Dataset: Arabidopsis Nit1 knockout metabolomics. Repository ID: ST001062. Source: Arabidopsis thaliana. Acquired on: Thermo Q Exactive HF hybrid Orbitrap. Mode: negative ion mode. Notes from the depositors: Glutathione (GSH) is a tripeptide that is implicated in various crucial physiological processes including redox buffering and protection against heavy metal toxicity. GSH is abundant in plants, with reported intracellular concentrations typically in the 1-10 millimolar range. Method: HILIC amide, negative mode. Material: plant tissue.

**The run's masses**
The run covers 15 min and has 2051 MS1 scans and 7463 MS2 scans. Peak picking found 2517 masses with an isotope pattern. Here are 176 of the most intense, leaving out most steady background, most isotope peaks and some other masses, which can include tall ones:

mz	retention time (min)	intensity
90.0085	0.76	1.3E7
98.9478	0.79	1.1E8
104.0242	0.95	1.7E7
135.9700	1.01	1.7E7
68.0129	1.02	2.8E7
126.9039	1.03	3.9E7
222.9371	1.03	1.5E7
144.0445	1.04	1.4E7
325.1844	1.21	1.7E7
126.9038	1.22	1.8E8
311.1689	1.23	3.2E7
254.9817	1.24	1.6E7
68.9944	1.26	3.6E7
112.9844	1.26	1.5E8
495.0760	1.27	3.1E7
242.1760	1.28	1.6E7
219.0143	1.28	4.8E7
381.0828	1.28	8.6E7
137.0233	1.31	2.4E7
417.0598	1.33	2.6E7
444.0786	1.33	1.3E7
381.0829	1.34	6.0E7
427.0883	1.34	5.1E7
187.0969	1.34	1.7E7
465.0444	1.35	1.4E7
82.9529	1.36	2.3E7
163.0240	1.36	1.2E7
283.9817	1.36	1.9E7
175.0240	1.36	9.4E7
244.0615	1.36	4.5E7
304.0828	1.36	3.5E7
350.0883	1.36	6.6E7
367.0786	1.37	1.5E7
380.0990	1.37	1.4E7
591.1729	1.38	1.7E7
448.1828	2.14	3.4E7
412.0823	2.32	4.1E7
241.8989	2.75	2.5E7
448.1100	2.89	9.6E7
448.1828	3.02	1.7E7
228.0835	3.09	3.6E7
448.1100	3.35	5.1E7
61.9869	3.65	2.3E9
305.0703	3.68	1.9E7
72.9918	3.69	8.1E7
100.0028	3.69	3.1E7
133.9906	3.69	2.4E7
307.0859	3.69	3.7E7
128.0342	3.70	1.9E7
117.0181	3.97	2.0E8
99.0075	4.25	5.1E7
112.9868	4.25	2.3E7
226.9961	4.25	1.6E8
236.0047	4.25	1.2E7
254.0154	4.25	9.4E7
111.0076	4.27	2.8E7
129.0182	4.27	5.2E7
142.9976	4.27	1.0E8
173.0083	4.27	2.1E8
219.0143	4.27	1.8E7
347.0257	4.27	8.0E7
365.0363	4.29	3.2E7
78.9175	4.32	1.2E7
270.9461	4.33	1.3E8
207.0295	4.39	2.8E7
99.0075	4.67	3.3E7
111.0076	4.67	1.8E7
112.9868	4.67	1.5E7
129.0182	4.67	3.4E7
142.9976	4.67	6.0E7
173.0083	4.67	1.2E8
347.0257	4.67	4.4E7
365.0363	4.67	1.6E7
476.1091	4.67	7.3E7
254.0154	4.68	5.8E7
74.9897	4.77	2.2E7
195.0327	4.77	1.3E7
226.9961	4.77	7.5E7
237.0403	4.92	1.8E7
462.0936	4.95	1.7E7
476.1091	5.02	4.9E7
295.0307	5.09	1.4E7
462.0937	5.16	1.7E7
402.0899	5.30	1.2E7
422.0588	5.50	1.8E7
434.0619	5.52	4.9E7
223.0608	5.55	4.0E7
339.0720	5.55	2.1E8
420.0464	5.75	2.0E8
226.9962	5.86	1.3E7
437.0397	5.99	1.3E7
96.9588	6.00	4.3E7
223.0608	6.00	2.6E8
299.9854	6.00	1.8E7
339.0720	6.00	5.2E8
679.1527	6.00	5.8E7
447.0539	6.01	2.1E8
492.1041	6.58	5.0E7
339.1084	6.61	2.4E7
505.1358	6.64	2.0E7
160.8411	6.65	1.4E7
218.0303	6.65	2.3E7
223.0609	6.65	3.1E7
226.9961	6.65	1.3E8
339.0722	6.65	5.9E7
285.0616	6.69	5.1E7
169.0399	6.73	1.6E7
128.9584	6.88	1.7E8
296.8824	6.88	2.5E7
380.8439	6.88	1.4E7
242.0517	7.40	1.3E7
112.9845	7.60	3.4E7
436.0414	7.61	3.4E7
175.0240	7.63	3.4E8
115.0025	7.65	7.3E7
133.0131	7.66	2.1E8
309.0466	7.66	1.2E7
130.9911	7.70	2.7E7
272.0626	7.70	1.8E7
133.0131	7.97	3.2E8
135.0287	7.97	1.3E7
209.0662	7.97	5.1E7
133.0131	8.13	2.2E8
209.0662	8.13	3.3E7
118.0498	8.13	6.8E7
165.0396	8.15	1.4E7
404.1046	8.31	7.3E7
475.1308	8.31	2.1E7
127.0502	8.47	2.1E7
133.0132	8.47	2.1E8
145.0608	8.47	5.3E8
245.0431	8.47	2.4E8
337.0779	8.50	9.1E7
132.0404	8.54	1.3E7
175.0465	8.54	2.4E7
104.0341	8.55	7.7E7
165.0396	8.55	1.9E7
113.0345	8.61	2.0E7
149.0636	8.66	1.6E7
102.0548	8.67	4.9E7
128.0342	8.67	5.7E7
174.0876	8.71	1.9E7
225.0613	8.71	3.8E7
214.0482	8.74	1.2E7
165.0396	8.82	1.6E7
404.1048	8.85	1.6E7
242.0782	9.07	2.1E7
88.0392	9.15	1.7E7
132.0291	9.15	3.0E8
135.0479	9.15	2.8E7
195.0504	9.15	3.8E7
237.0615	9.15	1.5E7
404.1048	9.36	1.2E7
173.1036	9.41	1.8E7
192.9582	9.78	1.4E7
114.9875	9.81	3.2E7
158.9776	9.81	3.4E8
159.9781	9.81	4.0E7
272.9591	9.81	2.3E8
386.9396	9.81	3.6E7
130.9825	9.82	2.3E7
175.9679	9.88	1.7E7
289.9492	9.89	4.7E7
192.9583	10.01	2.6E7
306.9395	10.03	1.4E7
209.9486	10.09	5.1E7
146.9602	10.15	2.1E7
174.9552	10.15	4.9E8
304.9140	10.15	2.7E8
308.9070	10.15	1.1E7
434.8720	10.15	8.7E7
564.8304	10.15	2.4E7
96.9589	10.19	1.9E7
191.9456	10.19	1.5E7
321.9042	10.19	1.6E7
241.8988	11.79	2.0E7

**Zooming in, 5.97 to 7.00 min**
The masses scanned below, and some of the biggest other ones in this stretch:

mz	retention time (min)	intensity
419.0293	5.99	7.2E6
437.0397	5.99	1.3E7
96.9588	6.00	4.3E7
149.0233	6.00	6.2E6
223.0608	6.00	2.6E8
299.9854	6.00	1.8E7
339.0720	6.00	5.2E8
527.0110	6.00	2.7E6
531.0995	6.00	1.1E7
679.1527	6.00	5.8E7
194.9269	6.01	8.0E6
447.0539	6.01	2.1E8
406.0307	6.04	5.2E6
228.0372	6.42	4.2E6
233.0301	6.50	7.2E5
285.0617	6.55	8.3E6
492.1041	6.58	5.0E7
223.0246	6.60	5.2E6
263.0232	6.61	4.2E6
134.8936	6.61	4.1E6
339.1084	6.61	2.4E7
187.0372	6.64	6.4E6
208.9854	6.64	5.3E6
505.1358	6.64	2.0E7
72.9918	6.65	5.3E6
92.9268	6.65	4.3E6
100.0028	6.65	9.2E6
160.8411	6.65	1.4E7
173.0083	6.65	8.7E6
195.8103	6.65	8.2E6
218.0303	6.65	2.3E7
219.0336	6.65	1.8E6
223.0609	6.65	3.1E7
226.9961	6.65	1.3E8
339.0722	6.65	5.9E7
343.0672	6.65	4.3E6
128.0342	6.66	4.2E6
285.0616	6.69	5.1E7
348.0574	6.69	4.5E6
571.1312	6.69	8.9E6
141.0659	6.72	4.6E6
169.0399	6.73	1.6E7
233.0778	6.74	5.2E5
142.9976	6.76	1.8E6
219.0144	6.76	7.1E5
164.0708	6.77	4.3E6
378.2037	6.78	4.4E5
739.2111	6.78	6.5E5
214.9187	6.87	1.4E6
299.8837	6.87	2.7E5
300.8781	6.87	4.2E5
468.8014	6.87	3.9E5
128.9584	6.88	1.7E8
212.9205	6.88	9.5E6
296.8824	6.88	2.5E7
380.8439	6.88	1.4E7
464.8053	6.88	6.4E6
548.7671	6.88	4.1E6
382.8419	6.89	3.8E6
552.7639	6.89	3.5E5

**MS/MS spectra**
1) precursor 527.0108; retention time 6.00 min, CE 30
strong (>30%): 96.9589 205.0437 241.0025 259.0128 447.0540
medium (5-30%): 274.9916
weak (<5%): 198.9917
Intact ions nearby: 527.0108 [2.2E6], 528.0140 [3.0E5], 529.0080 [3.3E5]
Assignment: Best ion formula, uncertain: C16H19N2O12S3-.
Peaks: 96.9589 HO4S-
Chance of each structure for C16H20N2O12S3 [M-H]-: (N-Sulfoindol-3-yl)methylglucosinolate, O=S(=O)(O)ON=C(Cc1cn(S(=O)(=O)O)c2ccccc12)SC1OC(CO)C(O)C(O)C1O: 11% | O=S(=O)(O)OCC1OC(SC(Cc2c[nH]c3ccccc23)=NOS(=O)(=O)O)C(O)C(O)C1O (in silico): 4% | O=S(=O)(O)ON=C(Cc1c[nH]c2ccccc12)SC1OC(CO)C(OS(=O)(=O)O)C(O)C1O (in silico): 3% | something else: 82%

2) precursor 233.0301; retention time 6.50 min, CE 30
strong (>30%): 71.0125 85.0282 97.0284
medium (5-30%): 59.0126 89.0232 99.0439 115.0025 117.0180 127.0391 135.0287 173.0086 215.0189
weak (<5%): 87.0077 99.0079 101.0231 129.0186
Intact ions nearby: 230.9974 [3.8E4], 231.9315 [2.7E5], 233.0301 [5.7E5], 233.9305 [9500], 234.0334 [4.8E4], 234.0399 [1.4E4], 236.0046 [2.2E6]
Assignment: Likely formula C8H10O8 ([M-H]-, ion C8H9O8-).
Peaks: 215.0189 C8H7O7- (loss of H2O) | 173.0086 C6H5O6- (loss of C2H4O2) | 135.0287 C4H7O5- (loss of C4H2O3) | 129.0186 C5H5O4- | 127.0391 C6H7O3- | 117.0180 C4H5O4- | 115.0025 C4H3O4- | 101.0231 C4H5O3- | 99.0439 C5H7O2- | 97.0284 C5H5O2- | 89.0232 C3H5O3- | 87.0077 C3H3O3- | 85.0282 C4H5O2- | 71.0125 C3H3O2- | 59.0126 C2H3O2-

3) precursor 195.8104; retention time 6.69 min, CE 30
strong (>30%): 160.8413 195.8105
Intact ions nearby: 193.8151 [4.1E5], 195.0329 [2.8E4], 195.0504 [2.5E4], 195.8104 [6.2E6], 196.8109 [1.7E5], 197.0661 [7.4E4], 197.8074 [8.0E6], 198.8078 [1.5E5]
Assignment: Reads as inorganic or metal-containing ion.

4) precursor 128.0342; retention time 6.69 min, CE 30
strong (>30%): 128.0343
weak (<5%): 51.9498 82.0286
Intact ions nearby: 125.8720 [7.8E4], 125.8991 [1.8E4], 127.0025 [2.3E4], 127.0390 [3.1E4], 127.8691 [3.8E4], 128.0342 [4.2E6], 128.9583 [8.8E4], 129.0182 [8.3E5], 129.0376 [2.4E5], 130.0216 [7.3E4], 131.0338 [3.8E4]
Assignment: The ion is C5H6NO3-. A better scan would help confirm this.
Peaks: 128.0343 C5H6NO3- (precursor) | 82.0286 C4H4NO- (loss of CH2O2)

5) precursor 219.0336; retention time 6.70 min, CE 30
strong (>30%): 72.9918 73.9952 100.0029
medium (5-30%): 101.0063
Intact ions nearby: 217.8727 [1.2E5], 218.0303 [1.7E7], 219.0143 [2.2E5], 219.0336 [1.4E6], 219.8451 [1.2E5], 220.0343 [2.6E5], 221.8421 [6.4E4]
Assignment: Fragments with one fitting formula: 72.9918 C2HO3-. Formula: undetermined. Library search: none.

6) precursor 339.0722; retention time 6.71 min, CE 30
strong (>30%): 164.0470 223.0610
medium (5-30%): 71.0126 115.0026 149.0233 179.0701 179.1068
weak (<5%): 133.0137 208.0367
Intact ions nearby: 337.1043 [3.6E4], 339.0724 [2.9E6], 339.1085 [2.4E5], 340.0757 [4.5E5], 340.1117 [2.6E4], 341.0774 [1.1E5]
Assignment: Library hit: Sinapoyl malate; C15H16O9; [M-H]-; COc1cc(C=CC(=O)OC(CC(=O)O)C(=O)O)cc(OC)c1O. Regioisomers cannot be ruled out by MS2.
Peaks: 223.0610 C11H11O5- from *OC(=O)C=Cc1cc(OC)c(O)c(OC)c1 | 179.0701 C10H11O3- from *C=Cc1cc(OC)c(O)c(OC)c1 | 149.0233 C8H5O3- | 133.0137 C4H5O5- from *OC(CC(=O)O)C(=O)O | 115.0026 C4H3O4- from *C(CC(=O)O)C(=O)O | 71.0126 C3H3O2-

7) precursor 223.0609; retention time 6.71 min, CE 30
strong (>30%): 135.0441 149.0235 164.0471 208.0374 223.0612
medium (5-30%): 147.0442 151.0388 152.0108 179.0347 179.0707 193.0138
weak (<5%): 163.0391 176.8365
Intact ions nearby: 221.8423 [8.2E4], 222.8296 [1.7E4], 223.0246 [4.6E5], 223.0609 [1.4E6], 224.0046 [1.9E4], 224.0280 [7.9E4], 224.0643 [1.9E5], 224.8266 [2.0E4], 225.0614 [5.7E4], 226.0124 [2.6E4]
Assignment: Elutes with scan 6, which has this ion among its fragments, so it may be a piece broken off in the ion source. From this scan alone: Neutral formula C11H12O5 ([M-H]-); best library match Sinapic acid, SMILES COc1cc(C=CC(=O)O)cc(OC)c1O. No standard was run, so an isomer is possible.
Peaks: 223.0612 C11H11O5- (precursor) | 193.0138 C9H5O5- (loss of C2H6) | 179.0707 C10H11O3- (loss of CO2) | 163.0391 C9H7O3- coumarate | 149.0235 C8H5O3- (loss of C3H6O2) | 135.0441 C8H7O2- (loss of C3H4O3)

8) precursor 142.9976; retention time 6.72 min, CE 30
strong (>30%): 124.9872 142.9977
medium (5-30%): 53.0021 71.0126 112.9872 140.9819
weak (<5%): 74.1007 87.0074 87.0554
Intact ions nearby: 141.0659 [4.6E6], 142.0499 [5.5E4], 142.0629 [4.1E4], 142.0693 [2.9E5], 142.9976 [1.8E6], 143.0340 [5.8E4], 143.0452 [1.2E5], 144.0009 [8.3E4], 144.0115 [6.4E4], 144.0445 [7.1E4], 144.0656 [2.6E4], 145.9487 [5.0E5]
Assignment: The ion is C5H3O5-.
Peaks: 142.9977 C5H3O5- (precursor) | 112.9872 C4HO4- (loss of CH2O) | 87.0074 C3H3O3- (loss of C2O2) | 71.0126 C3H3O2- (loss of C2O3) | 53.0021 C3HO- (loss of C2H2O4)

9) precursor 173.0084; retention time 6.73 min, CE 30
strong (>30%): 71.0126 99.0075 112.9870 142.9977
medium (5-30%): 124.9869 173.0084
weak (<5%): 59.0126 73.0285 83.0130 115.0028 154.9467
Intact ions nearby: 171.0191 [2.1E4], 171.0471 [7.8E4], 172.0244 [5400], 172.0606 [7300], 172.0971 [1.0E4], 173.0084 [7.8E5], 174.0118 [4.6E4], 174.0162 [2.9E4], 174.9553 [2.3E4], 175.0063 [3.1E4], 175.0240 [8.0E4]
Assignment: Dehydroascorbic acid, C6H6O6, [M-H]-, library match (level 2). SMILES O=C1OC(C(O)CO)C(=O)C1=O Stereochemistry is not determined.
Peaks: 173.0084 C6H5O6- (precursor) | 142.9977 C5H3O5- (loss of CH2O) | 115.0028 C4H3O4- (loss of C2H2O2) | 112.9870 C4HO4- from *C1OC(=O)C(=O)C1=O | 99.0075 C4H3O3- (loss of C2H2O3) | 83.0130 C4H3O2- (loss of C2H2O4) | 73.0285 C3H5O2- (loss of C3O4) | 71.0126 C3H3O2- | 59.0126 C2H3O2- acetate or sugar cross-ring ion

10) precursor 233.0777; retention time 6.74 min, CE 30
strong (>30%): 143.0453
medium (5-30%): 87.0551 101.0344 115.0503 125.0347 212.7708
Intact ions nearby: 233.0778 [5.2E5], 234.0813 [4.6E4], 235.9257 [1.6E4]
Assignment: Tentatively O=CNCC(=O)NC1OC(CO)C(O)C1O (C8H14N2O6, [M-H]-). Class: Carboxylic acids and derivatives.
Peaks: 143.0453 C5H7N2O3- (loss of C3H6O3) | 125.0347 C5H5N2O2- | 115.0503 C4H7N2O2- | 101.0344 C3H5N2O2- | 87.0551 C3H7N2O-
Chance of each structure for C8H14N2O6 [M-H]-: O=CNCC(=O)NC1OC(CO)C(O)C1O: 53% | NC(=O)CN(C=O)C1OC(CO)C(O)C1O: 3% | O=CNCC(=O)NC1OCC(O)C(O)C1O (in silico): 3% | something else: 41%

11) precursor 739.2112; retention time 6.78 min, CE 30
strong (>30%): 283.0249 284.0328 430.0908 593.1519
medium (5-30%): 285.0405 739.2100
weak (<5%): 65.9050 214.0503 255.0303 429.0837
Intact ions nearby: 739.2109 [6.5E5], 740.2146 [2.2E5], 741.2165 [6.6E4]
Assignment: The ion is C33H39O19-.

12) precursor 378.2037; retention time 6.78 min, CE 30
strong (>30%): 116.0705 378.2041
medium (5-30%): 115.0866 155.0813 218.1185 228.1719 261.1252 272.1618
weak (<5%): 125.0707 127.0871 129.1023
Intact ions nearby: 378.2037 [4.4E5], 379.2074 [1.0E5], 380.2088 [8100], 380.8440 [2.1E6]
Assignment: Formula candidates: C19H28N3O5-, score 0.52. Top candidate: [M-H]- of C19H29N3O5. If C19H28N3O5-: assigned ions: 272.1618 C17H22NO2-, 228.1719 C16H22N-, 218.1185 C13H16NO2-, 155.0813 C7H11N2O2-, 129.1023 C6H13N2O-, 125.0707 C6H9N2O-, 116.0705 C5H10NO2-, 115.0866 C5H11N2O-. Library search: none.

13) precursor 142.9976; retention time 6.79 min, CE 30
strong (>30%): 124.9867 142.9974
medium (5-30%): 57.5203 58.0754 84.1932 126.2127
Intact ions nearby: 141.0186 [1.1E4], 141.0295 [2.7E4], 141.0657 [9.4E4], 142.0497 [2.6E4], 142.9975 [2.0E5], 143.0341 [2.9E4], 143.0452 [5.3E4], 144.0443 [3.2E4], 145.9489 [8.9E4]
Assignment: Best ion formula, uncertain: C5H3O5-. A better scan would help confirm this.

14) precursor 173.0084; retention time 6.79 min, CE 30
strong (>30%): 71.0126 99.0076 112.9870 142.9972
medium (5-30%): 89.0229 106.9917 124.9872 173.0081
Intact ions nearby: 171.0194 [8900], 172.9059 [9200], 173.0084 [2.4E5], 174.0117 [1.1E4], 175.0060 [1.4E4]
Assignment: Level 3: C6H6O6 | [M-H]- | Dehydroascorbic acid or isomer | C(O)(CO)C1OC(=O)C(=O)C1=O.
Peaks: 173.0081 C6H5O6- (precursor) | 142.9972 C5H3O5- (loss of CH2O) | 112.9870 C4HO4- (loss of C2H4O2) | 99.0076 C4H3O3- (loss of C2H2O3) | 71.0126 C3H3O2-

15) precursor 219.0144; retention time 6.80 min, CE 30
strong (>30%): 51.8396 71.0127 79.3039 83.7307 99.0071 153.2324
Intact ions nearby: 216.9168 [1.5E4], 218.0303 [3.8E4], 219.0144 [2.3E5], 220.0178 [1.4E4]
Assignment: The ion is C7H7O8-. A better scan would help confirm this. Some main peaks are unassigned, so the spectrum may be mixed.

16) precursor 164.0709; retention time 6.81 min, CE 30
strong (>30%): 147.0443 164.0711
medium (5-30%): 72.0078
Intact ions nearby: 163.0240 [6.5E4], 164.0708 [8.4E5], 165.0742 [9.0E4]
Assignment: Likely formula C9H11NO2 ([M-H]-, ion C9H10NO2-).
Peaks: 164.0711 C9H10NO2- (precursor) | 147.0443 C9H7O2- (loss of NH3) | 72.0078 C2H2NO2- (loss of C7H8)

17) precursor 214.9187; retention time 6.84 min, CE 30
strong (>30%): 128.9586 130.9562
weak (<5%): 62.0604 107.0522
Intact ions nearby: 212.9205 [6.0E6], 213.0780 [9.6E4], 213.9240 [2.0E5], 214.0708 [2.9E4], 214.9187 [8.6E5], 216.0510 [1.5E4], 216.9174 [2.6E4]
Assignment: Reads as inorganic or metal-containing ion.

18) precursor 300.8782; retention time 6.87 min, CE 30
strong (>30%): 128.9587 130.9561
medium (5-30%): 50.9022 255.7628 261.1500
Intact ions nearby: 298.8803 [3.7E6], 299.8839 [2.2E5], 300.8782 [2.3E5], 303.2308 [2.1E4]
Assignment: Reads as inorganic or metal-containing ion.

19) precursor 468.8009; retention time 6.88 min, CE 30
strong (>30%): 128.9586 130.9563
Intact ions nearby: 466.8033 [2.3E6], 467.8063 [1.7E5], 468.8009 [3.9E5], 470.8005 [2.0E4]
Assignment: Reads as inorganic or metal-containing ion. A better scan would help confirm this.

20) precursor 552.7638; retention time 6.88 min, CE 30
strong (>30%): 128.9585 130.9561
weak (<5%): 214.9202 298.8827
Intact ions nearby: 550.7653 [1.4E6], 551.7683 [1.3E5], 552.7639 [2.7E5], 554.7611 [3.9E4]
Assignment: Reads as inorganic or metal-containing ion.

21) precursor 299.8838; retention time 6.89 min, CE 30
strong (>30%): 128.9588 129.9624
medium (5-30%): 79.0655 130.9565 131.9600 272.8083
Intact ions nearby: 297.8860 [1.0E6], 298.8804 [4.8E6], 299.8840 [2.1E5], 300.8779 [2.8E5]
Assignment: Reads as inorganic or metal-containing ion.

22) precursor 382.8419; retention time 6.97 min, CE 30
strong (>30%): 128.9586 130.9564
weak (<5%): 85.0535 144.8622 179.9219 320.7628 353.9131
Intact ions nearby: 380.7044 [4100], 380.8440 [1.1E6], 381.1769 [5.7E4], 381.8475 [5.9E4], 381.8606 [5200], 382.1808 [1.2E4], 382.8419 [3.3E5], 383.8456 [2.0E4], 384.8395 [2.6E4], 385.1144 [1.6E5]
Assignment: Reads as inorganic or metal-containing ion.

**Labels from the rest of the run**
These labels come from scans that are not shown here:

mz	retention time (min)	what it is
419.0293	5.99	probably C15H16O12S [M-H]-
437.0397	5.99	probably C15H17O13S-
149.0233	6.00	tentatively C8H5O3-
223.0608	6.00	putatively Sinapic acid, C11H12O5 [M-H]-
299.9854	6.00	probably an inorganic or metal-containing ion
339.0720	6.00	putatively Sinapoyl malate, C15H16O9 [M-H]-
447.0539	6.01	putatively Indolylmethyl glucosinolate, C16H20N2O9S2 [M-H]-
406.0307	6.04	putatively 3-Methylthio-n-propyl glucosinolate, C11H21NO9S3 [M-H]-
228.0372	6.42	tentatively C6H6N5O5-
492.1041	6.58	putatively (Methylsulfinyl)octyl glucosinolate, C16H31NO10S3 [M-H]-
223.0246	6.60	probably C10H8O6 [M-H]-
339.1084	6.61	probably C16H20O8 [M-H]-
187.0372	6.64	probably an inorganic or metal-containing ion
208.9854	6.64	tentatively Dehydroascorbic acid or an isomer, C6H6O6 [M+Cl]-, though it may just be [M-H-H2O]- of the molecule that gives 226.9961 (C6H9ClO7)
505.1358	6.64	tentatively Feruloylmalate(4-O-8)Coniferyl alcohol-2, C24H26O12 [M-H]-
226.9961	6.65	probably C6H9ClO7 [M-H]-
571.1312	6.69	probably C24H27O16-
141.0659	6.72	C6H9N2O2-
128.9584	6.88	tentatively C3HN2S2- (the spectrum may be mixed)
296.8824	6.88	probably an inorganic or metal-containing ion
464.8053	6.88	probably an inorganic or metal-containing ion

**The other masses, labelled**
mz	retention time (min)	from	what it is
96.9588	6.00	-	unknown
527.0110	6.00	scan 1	tentatively C16H19N2O12S3-
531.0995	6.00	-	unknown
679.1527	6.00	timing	probably [2M-H]- of the molecule that gives 339.0720 (putatively Sinapoyl malate)
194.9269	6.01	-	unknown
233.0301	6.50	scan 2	probably C8H10O8 [M-H]-
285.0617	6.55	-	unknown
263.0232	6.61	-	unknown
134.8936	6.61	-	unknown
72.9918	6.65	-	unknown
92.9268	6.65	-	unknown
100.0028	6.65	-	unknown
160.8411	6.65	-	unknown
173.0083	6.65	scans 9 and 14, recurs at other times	putatively Dehydroascorbic acid, C6H6O6 [M-H]- (perhaps background, or a peak's tail)
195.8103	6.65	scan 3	probably an inorganic or metal-containing ion
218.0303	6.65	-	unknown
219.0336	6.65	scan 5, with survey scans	probably an isotope peak of 218.0303
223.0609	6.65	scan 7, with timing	putatively Sinapic acid, C11H12O5 [M-H]-, though it may just be an in-source fragment of the molecule that gives 339.0722 (putatively Sinapoyl malate)
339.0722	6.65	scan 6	putatively Sinapoyl malate, C15H16O9 [M-H]-
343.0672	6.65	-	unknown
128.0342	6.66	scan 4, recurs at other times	probably C5H6NO3- (perhaps background, or a peak's tail)
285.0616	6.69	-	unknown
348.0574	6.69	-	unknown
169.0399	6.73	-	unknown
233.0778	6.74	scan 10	tentatively O=CNCC(=O)NC1OC(CO)C(O)C1O, C8H14N2O6 [M-H]-
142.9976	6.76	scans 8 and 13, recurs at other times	C5H3O5- (perhaps background, or a peak's tail)
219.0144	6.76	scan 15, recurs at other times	probably C7H7O8- (the spectrum may be mixed) (perhaps background, or a peak's tail)
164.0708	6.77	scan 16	probably C9H11NO2 [M-H]-
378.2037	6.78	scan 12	unknown
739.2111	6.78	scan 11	probably C33H39O19-
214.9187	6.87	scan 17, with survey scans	probably an isotope peak of 212.9205
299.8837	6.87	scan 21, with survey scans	probably an isotope peak of 296.8824
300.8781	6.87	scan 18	probably an inorganic or metal-containing ion
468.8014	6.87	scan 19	probably an inorganic or metal-containing ion
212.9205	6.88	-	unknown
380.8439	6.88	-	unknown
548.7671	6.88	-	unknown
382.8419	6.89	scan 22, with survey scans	probably an isotope peak of 380.8439
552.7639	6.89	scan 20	probably an inorganic or metal-containing ion

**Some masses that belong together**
- At 6.00 min, 2 masses probably come from one molecule, putatively Sinapoyl malate (C15H16O9): 339.0720 [M-H]- and 679.1527 [2M-H]-.